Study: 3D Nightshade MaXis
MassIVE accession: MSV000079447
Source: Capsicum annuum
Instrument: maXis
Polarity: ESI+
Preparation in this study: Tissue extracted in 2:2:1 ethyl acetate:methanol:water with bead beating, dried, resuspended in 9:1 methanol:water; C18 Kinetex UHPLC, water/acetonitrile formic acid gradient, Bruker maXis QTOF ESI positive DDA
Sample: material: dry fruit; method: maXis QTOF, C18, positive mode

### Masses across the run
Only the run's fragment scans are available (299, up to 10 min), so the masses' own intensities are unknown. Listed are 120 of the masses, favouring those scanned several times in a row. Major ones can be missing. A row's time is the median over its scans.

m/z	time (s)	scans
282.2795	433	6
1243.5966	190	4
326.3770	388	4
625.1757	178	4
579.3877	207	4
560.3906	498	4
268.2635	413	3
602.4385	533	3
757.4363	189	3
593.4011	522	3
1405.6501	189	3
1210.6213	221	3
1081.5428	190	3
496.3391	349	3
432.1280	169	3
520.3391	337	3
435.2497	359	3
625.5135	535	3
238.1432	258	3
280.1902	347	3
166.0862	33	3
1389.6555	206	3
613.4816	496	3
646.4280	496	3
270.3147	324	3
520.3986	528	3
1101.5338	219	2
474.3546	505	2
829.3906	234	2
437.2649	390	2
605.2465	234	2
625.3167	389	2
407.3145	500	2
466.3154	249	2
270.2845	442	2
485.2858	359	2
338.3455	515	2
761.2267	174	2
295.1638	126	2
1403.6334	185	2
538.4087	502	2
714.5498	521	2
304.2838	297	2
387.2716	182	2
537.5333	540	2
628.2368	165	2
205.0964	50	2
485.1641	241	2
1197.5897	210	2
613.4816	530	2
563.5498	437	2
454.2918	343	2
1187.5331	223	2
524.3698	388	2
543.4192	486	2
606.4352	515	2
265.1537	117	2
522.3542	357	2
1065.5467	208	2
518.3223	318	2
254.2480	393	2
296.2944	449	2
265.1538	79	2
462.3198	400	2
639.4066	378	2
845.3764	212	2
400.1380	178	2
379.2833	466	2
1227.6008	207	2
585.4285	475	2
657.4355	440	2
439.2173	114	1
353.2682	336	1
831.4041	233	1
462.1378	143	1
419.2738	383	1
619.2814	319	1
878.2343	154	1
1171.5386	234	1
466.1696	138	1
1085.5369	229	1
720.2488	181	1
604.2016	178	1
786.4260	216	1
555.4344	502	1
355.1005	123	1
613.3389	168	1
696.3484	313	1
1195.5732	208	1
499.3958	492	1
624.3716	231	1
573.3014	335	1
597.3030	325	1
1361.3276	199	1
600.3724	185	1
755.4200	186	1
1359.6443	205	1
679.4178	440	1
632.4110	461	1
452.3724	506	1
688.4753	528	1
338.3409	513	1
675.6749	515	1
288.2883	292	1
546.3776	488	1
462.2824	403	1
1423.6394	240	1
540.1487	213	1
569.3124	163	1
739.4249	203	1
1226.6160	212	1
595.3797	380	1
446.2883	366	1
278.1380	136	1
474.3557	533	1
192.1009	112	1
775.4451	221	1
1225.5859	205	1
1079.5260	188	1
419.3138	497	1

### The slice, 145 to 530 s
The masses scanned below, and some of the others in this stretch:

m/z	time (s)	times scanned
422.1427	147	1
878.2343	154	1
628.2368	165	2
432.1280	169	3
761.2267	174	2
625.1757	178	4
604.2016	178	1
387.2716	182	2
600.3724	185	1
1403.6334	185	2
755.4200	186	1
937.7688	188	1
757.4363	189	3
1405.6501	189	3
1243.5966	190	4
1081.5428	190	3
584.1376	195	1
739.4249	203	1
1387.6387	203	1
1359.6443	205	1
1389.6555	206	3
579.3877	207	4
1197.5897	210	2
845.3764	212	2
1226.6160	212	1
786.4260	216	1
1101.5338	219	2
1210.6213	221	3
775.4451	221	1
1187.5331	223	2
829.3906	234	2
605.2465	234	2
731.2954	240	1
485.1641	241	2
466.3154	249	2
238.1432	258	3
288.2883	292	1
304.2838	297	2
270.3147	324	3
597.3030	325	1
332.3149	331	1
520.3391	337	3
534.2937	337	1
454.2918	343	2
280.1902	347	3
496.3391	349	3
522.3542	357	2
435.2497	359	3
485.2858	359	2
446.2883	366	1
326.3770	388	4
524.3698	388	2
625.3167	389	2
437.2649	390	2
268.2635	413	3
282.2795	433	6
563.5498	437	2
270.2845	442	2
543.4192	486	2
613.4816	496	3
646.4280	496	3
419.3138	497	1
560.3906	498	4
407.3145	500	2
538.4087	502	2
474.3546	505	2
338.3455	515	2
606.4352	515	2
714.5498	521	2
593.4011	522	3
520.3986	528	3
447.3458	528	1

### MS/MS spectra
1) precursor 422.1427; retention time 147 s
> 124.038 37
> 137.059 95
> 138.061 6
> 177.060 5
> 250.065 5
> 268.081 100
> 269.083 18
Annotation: Ion C20H24NO9+, likely [M+H]+ of C20H23NO9; structure open.
Ranked candidates for C20H23NO9 [M+H]+: COc1cc(CO)ccc1OC1OC(COC(=O)c2cccnc2)C(O)C(O)C1O (in silico), p=19%; other, p=81%
Annotated peaks: 268.081 = C12H14NO6+; 137.059 = C8H9O2+; 124.038 = C6H6NO2+

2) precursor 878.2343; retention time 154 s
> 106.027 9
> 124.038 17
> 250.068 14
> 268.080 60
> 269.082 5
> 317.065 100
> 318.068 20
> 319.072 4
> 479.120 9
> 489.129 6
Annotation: Ion C39H44NO22+, likely [M+H]+ of C39H43NO22; structure open.
Annotated peaks: 489.129 = C13H29O19+; 479.120 = C15H27O17+; 317.065 = C16H13O7+; 268.080 = C12H14NO6+; 250.068 = C12H12NO5+; 124.038 = C6H6NO2+

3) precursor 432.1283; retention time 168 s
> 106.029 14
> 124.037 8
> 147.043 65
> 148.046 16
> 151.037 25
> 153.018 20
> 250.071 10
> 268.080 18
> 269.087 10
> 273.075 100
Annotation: Best ion formula, uncertain: C21H22NO9+.
Annotated peaks: 273.075 = C15H13O5+; 268.080 = C12H14NO6+; 250.071 = C12H12NO5+; 153.018 = C7H5O4+; 147.043 = C9H7O2+; 106.029 = C6H4NO+

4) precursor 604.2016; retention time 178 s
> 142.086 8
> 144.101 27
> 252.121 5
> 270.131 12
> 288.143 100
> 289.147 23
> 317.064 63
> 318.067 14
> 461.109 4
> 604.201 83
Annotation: Fragments with one fitting formula: 144.101 C7H14NO2+, 142.086 C7H12NO2+. Formula: undetermined. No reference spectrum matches.

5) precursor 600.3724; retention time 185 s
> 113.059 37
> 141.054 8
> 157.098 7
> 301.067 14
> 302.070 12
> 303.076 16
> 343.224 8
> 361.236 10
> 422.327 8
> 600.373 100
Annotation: Formula: undetermined. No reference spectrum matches.

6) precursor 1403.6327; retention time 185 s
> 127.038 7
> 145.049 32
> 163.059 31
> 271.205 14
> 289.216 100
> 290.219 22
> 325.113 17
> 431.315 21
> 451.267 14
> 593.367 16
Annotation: Best ion formula, uncertain: C74H92N8NaO18+. Another ion of the same compound would help confirm this.
Annotated peaks: 289.216 = C19H29O2+; 271.205 = C19H27O+; 163.059 = C6H11O5+; 145.049 = C6H9O4+; 127.038 = C6H7O3+

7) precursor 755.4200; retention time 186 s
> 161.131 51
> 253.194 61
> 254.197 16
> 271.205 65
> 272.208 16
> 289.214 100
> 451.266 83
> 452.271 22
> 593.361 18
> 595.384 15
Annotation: Best ion formula, uncertain: C39H63O14+.
Annotated peaks: 595.384 = C33H55O9+; 451.266 = C25H39O7+; 289.214 = C19H29O2+; 271.205 = C19H27O+; 253.194 = C19H25+; 161.131 = C12H17+

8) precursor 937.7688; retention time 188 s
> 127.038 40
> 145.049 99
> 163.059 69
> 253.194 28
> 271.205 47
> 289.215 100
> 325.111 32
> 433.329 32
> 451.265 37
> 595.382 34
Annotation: Formula: undetermined. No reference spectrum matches.

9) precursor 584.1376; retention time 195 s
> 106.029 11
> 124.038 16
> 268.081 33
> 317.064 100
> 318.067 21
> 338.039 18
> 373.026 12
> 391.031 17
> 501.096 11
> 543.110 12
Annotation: Ranked ion formulas (unconfirmed): C28H26NO13+, score 0.51. Assuming C28H26NO13+: fragments: 543.110 C26H23O13+, 317.064 C16H13O7+, 268.081 C12H14NO6+. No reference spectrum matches.

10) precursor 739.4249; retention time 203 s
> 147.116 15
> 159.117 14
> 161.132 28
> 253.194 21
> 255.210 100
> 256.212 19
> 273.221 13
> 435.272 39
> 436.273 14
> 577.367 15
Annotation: Best ion formula, uncertain: C39H63O13+.
Annotated peaks: 577.367 = C33H53O8+; 435.272 = C25H39O6+; 273.221 = C19H29O+; 255.210 = C19H27+; 253.194 = C19H25+; 161.132 = C12H17+; 159.117 = C12H15+; 147.116 = C11H15+

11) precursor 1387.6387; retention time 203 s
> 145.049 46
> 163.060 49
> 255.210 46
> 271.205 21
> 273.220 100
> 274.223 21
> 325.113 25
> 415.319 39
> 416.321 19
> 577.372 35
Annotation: Formula: undetermined. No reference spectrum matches.

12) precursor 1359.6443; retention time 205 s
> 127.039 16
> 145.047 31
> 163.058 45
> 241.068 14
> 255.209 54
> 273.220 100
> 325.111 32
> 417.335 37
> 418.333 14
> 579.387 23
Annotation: Fragments with one fitting formula: 127.039 C6H7O3+. Formula: undetermined. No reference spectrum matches.

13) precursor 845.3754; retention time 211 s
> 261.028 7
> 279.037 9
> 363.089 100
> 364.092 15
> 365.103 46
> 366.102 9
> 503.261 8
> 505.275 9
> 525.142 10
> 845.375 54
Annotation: Best ion formula, uncertain: C38H62NaO19+.
Annotated peaks: 845.375 = C38H62NaO19+ precursor; 365.103 = C12H22NaO11+

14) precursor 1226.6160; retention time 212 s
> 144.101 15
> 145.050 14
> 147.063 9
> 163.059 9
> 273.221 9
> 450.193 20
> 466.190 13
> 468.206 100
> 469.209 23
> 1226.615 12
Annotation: Formula: undetermined. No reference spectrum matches.

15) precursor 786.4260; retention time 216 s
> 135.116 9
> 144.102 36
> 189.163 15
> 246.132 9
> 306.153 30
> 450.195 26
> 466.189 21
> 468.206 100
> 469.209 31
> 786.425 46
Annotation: Fragments with one fitting formula: 144.102 C7H14NO2+, 135.116 C10H15+. Formula: undetermined. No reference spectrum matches.

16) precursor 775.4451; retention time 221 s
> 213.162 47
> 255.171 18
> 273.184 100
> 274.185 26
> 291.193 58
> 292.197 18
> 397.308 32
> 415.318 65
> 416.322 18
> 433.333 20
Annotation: Best ion formula, uncertain: C39H67O15+. Likely class: Steroids and steroid derivatives.
Annotated peaks: 415.318 = C27H43O3+; 397.308 = C27H41O2+; 291.193 = C18H27O3+; 273.184 = C18H25O2+; 213.162 = C16H21+

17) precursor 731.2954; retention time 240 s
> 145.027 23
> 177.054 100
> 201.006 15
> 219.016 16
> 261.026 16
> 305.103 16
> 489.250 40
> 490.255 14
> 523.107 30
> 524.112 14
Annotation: Formula: undetermined. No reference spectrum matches.

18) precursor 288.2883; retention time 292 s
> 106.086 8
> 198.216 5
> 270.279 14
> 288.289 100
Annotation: Ion C17H38NO2+, likely [M+H]+ of C17H37NO2; structure open.
Ranked candidates for C17H34O2 [M+NH4]+: Methyl hexadecanoate, CCCCCCCCCCCCCCCC(=O)OC, p=6%; FA 17:0, CCCCCCCCCCCCCCCCC(=O)O, p=4%; other, p=90%
Annotated peaks: 288.289 = C17H38NO2+ precursor; 270.279 = C17H36NO+ loss of H2O; 106.086 = C4H12NO2+

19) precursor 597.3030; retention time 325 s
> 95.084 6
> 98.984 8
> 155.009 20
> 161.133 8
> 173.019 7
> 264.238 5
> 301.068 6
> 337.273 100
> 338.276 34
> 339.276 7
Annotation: Tentatively the lipid LPI 18:2 (C27H49O12P, [M+H]+).
Annotated peaks: 337.273 = C21H37O3+; 173.019 = C3H10O6P+; 161.133 = C12H17+; 155.009 = C3H8O5P+; 98.984 = H4O4P+

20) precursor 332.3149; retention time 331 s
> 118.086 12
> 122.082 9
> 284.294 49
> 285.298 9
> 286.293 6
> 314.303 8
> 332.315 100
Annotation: Ion C19H42NO3+, likely [M+H]+ of C19H41NO3; structure open.
Ranked candidates for C19H41NO3 [M+H]+: CCCCCCCCCCCCCCC[N+]([O-])(CCO)CCO (in silico), p=20%; other, p=80%
Annotated peaks: 332.315 = C19H42NO3+ precursor; 314.303 = C19H40NO2+ loss of H2O; 284.294 = C18H38NO+ loss of CH4O2; 118.086 = C5H12NO2+

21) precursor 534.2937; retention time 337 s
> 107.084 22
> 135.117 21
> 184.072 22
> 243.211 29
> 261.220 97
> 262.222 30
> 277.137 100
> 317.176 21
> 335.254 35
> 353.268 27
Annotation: Fragments with one fitting formula: 135.117 C10H15+. Formula: undetermined. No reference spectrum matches.

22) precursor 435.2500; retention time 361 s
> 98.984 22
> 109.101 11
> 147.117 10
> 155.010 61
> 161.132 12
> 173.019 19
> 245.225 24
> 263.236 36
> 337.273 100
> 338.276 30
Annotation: Tentatively the lipid LPA 18:2 (C21H39O7P, [M+H]+).
Annotated peaks: 337.273 = C21H37O3+ loss of H3PO4; 263.236 = C18H31O+; 245.225 = C18H29+; 161.132 = C12H17+; 155.010 = C3H8O5P+; 147.117 = C11H15+; 109.101 = C8H13+; 98.984 = H4O4P+

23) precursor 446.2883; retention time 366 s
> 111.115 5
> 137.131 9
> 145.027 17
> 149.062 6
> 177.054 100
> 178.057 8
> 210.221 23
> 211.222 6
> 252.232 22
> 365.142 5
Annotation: Best ion formula, uncertain: C26H40NO5+.
Annotated peaks: 252.232 = C16H30NO+; 210.221 = C14H28N+; 177.054 = C10H9O3+; 145.027 = C9H5O2+; 137.131 = C10H17+

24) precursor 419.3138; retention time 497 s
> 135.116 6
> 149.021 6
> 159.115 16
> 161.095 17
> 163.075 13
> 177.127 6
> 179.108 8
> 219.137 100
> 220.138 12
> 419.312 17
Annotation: Ranked ion formulas (unconfirmed): C26H43O4+, score 0.57. Assuming C26H43O4+: fragments: 219.137 C14H19O2+, 177.127 C12H17O+, 163.075 C10H11O2+, 161.095 C11H13O+, 135.116 C10H15+. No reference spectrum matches.

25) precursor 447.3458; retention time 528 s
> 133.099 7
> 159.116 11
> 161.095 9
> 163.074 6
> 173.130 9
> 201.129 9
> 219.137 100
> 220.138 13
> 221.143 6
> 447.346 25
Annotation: Best ion formula, uncertain: C28H47O4+.
Annotated peaks: 447.346 = C28H47O4+ precursor; 219.137 = C14H19O2+; 163.074 = C10H11O2+; 161.095 = C11H13O+; 159.116 = C12H15+

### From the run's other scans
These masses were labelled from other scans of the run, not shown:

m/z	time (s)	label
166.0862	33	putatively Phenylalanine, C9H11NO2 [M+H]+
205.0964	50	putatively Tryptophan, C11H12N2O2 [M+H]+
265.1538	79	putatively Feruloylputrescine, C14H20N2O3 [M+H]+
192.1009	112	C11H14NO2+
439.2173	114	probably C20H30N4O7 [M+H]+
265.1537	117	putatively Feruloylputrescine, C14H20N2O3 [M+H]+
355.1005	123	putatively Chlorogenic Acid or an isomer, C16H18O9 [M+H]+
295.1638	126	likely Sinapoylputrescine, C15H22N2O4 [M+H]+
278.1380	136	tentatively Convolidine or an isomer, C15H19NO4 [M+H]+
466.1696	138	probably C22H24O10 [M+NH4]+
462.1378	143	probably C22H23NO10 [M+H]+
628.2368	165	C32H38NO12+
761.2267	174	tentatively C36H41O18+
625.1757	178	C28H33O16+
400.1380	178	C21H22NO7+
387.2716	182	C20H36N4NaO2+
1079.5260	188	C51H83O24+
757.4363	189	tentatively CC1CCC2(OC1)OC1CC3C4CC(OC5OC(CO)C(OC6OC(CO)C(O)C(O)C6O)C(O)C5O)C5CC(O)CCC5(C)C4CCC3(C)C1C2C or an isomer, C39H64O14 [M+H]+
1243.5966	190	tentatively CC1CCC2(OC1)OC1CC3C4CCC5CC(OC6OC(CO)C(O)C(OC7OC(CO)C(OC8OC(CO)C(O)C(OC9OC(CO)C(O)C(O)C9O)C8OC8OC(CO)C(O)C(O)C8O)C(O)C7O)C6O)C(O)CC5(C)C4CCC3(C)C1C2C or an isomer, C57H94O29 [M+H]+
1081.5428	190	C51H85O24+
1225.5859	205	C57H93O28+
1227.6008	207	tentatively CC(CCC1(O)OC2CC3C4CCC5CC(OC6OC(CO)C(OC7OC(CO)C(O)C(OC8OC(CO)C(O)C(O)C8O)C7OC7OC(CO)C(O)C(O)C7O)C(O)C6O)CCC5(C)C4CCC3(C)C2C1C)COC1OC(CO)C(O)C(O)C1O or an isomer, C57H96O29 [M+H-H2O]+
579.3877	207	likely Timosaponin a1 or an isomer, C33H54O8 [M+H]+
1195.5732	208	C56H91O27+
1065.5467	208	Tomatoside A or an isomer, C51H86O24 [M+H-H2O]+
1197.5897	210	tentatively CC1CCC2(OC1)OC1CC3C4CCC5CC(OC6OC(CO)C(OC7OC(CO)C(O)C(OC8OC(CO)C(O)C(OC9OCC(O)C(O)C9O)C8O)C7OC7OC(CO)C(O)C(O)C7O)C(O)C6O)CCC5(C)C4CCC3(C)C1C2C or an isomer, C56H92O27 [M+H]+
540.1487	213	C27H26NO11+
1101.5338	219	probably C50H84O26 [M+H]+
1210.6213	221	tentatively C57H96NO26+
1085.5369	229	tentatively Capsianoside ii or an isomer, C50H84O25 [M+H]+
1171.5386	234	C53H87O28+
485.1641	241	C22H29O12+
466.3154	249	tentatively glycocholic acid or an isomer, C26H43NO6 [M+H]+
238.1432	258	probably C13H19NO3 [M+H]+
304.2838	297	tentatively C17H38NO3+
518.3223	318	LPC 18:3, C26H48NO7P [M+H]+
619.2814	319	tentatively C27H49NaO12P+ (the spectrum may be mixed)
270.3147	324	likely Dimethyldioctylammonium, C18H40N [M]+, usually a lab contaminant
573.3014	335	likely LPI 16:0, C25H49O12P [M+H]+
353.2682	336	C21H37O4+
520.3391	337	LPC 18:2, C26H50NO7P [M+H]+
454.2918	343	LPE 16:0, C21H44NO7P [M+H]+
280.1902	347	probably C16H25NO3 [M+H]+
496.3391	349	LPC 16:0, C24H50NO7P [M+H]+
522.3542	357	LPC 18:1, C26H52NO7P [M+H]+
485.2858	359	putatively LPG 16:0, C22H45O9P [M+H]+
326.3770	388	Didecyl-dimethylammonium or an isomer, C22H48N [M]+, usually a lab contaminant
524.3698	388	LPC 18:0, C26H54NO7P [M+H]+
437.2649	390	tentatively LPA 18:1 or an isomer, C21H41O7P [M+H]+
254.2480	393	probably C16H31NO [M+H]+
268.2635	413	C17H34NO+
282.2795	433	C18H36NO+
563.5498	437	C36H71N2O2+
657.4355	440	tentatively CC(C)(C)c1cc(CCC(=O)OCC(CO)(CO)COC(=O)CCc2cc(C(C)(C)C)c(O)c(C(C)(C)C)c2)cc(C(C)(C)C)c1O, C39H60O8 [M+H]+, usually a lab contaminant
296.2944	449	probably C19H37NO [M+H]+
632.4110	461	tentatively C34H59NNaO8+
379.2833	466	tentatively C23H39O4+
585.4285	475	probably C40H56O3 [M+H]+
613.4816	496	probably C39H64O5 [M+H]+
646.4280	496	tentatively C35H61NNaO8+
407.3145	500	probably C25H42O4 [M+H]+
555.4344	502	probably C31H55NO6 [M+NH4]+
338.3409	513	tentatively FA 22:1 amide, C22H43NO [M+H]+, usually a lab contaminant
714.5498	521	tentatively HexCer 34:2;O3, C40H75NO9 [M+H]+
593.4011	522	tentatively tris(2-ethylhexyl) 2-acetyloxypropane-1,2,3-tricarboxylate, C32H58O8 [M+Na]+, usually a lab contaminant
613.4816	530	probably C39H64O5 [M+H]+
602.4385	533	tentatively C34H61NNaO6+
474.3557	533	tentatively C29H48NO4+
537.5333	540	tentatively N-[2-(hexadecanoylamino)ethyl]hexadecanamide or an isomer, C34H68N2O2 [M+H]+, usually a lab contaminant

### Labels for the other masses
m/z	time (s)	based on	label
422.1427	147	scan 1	probably C20H23NO9 [M+H]+
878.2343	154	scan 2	probably C39H43NO22 [M+H]+
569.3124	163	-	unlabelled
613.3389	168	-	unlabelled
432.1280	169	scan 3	tentatively C21H22NO9+
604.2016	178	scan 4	unlabelled
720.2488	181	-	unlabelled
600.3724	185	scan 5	unlabelled
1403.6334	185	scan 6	tentatively C74H92N8NaO18+
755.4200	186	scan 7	tentatively C39H63O14+
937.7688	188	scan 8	unlabelled
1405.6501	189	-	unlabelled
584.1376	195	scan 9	unlabelled
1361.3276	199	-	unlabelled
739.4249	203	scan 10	tentatively C39H63O13+
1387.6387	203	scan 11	unlabelled
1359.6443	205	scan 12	unlabelled
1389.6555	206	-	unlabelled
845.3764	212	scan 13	tentatively C38H62NaO19+
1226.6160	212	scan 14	unlabelled
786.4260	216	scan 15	unlabelled
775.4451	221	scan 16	tentatively C39H67O15+
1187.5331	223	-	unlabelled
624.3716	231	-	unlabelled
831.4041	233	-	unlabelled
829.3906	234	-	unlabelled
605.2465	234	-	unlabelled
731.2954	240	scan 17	unlabelled
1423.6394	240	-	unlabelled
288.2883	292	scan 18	probably C17H37NO2 [M+H]+
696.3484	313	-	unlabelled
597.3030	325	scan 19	tentatively LPI 18:2, C27H49O12P [M+H]+
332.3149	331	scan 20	probably C19H41NO3 [M+H]+
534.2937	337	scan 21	unlabelled
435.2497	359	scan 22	tentatively LPA 18:2, C21H39O7P [M+H]+
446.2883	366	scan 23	tentatively C26H40NO5+
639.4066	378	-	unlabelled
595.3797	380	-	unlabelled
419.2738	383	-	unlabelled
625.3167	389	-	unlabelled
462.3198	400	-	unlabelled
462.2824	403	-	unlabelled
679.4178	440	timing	probably [M+Na]+ of the molecule that gives 657.4355 (C39H60O8), usually a lab contaminant
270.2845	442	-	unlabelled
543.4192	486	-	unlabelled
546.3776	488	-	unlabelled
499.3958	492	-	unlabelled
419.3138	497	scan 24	unlabelled
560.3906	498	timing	probably [M+Na]+ of the molecule that gives 555.4344 (C31H55NO6)
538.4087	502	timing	probably [M+H]+ of the molecule that gives 555.4344 (C31H55NO6)
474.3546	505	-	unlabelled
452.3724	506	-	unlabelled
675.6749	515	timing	probably [2M+H]+ of the molecule that gives 338.3409 (tentatively FA 22:1 amide), usually a lab contaminant
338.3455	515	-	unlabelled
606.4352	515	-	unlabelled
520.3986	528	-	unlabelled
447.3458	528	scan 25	tentatively C28H47O4+
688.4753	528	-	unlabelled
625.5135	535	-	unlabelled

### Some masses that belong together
- At 440 s, 2 masses probably come from one molecule, tentatively CC(C)(C)c1cc(CCC(=O)OCC(CO)(CO)COC(=O)CCc2cc(C(C)(C)C)c(O)c(C(C)(C)C)c2)cc(C(C)(C)C)c1O (C39H60O8), usually a lab contaminant: 657.4355 [M+H]+ and 679.4178 [M+Na]+.
- At 502 s, 3 masses probably come from one molecule, C31H55NO6: 555.4344 [M+NH4]+, 538.4087 [M+H]+ and 560.3906 [M+Na]+.
- At 513 s, 2 masses probably come from one molecule, tentatively FA 22:1 amide (C22H43NO), usually a lab contaminant: 338.3409 [M+H]+ and 675.6749 [2M+H]+.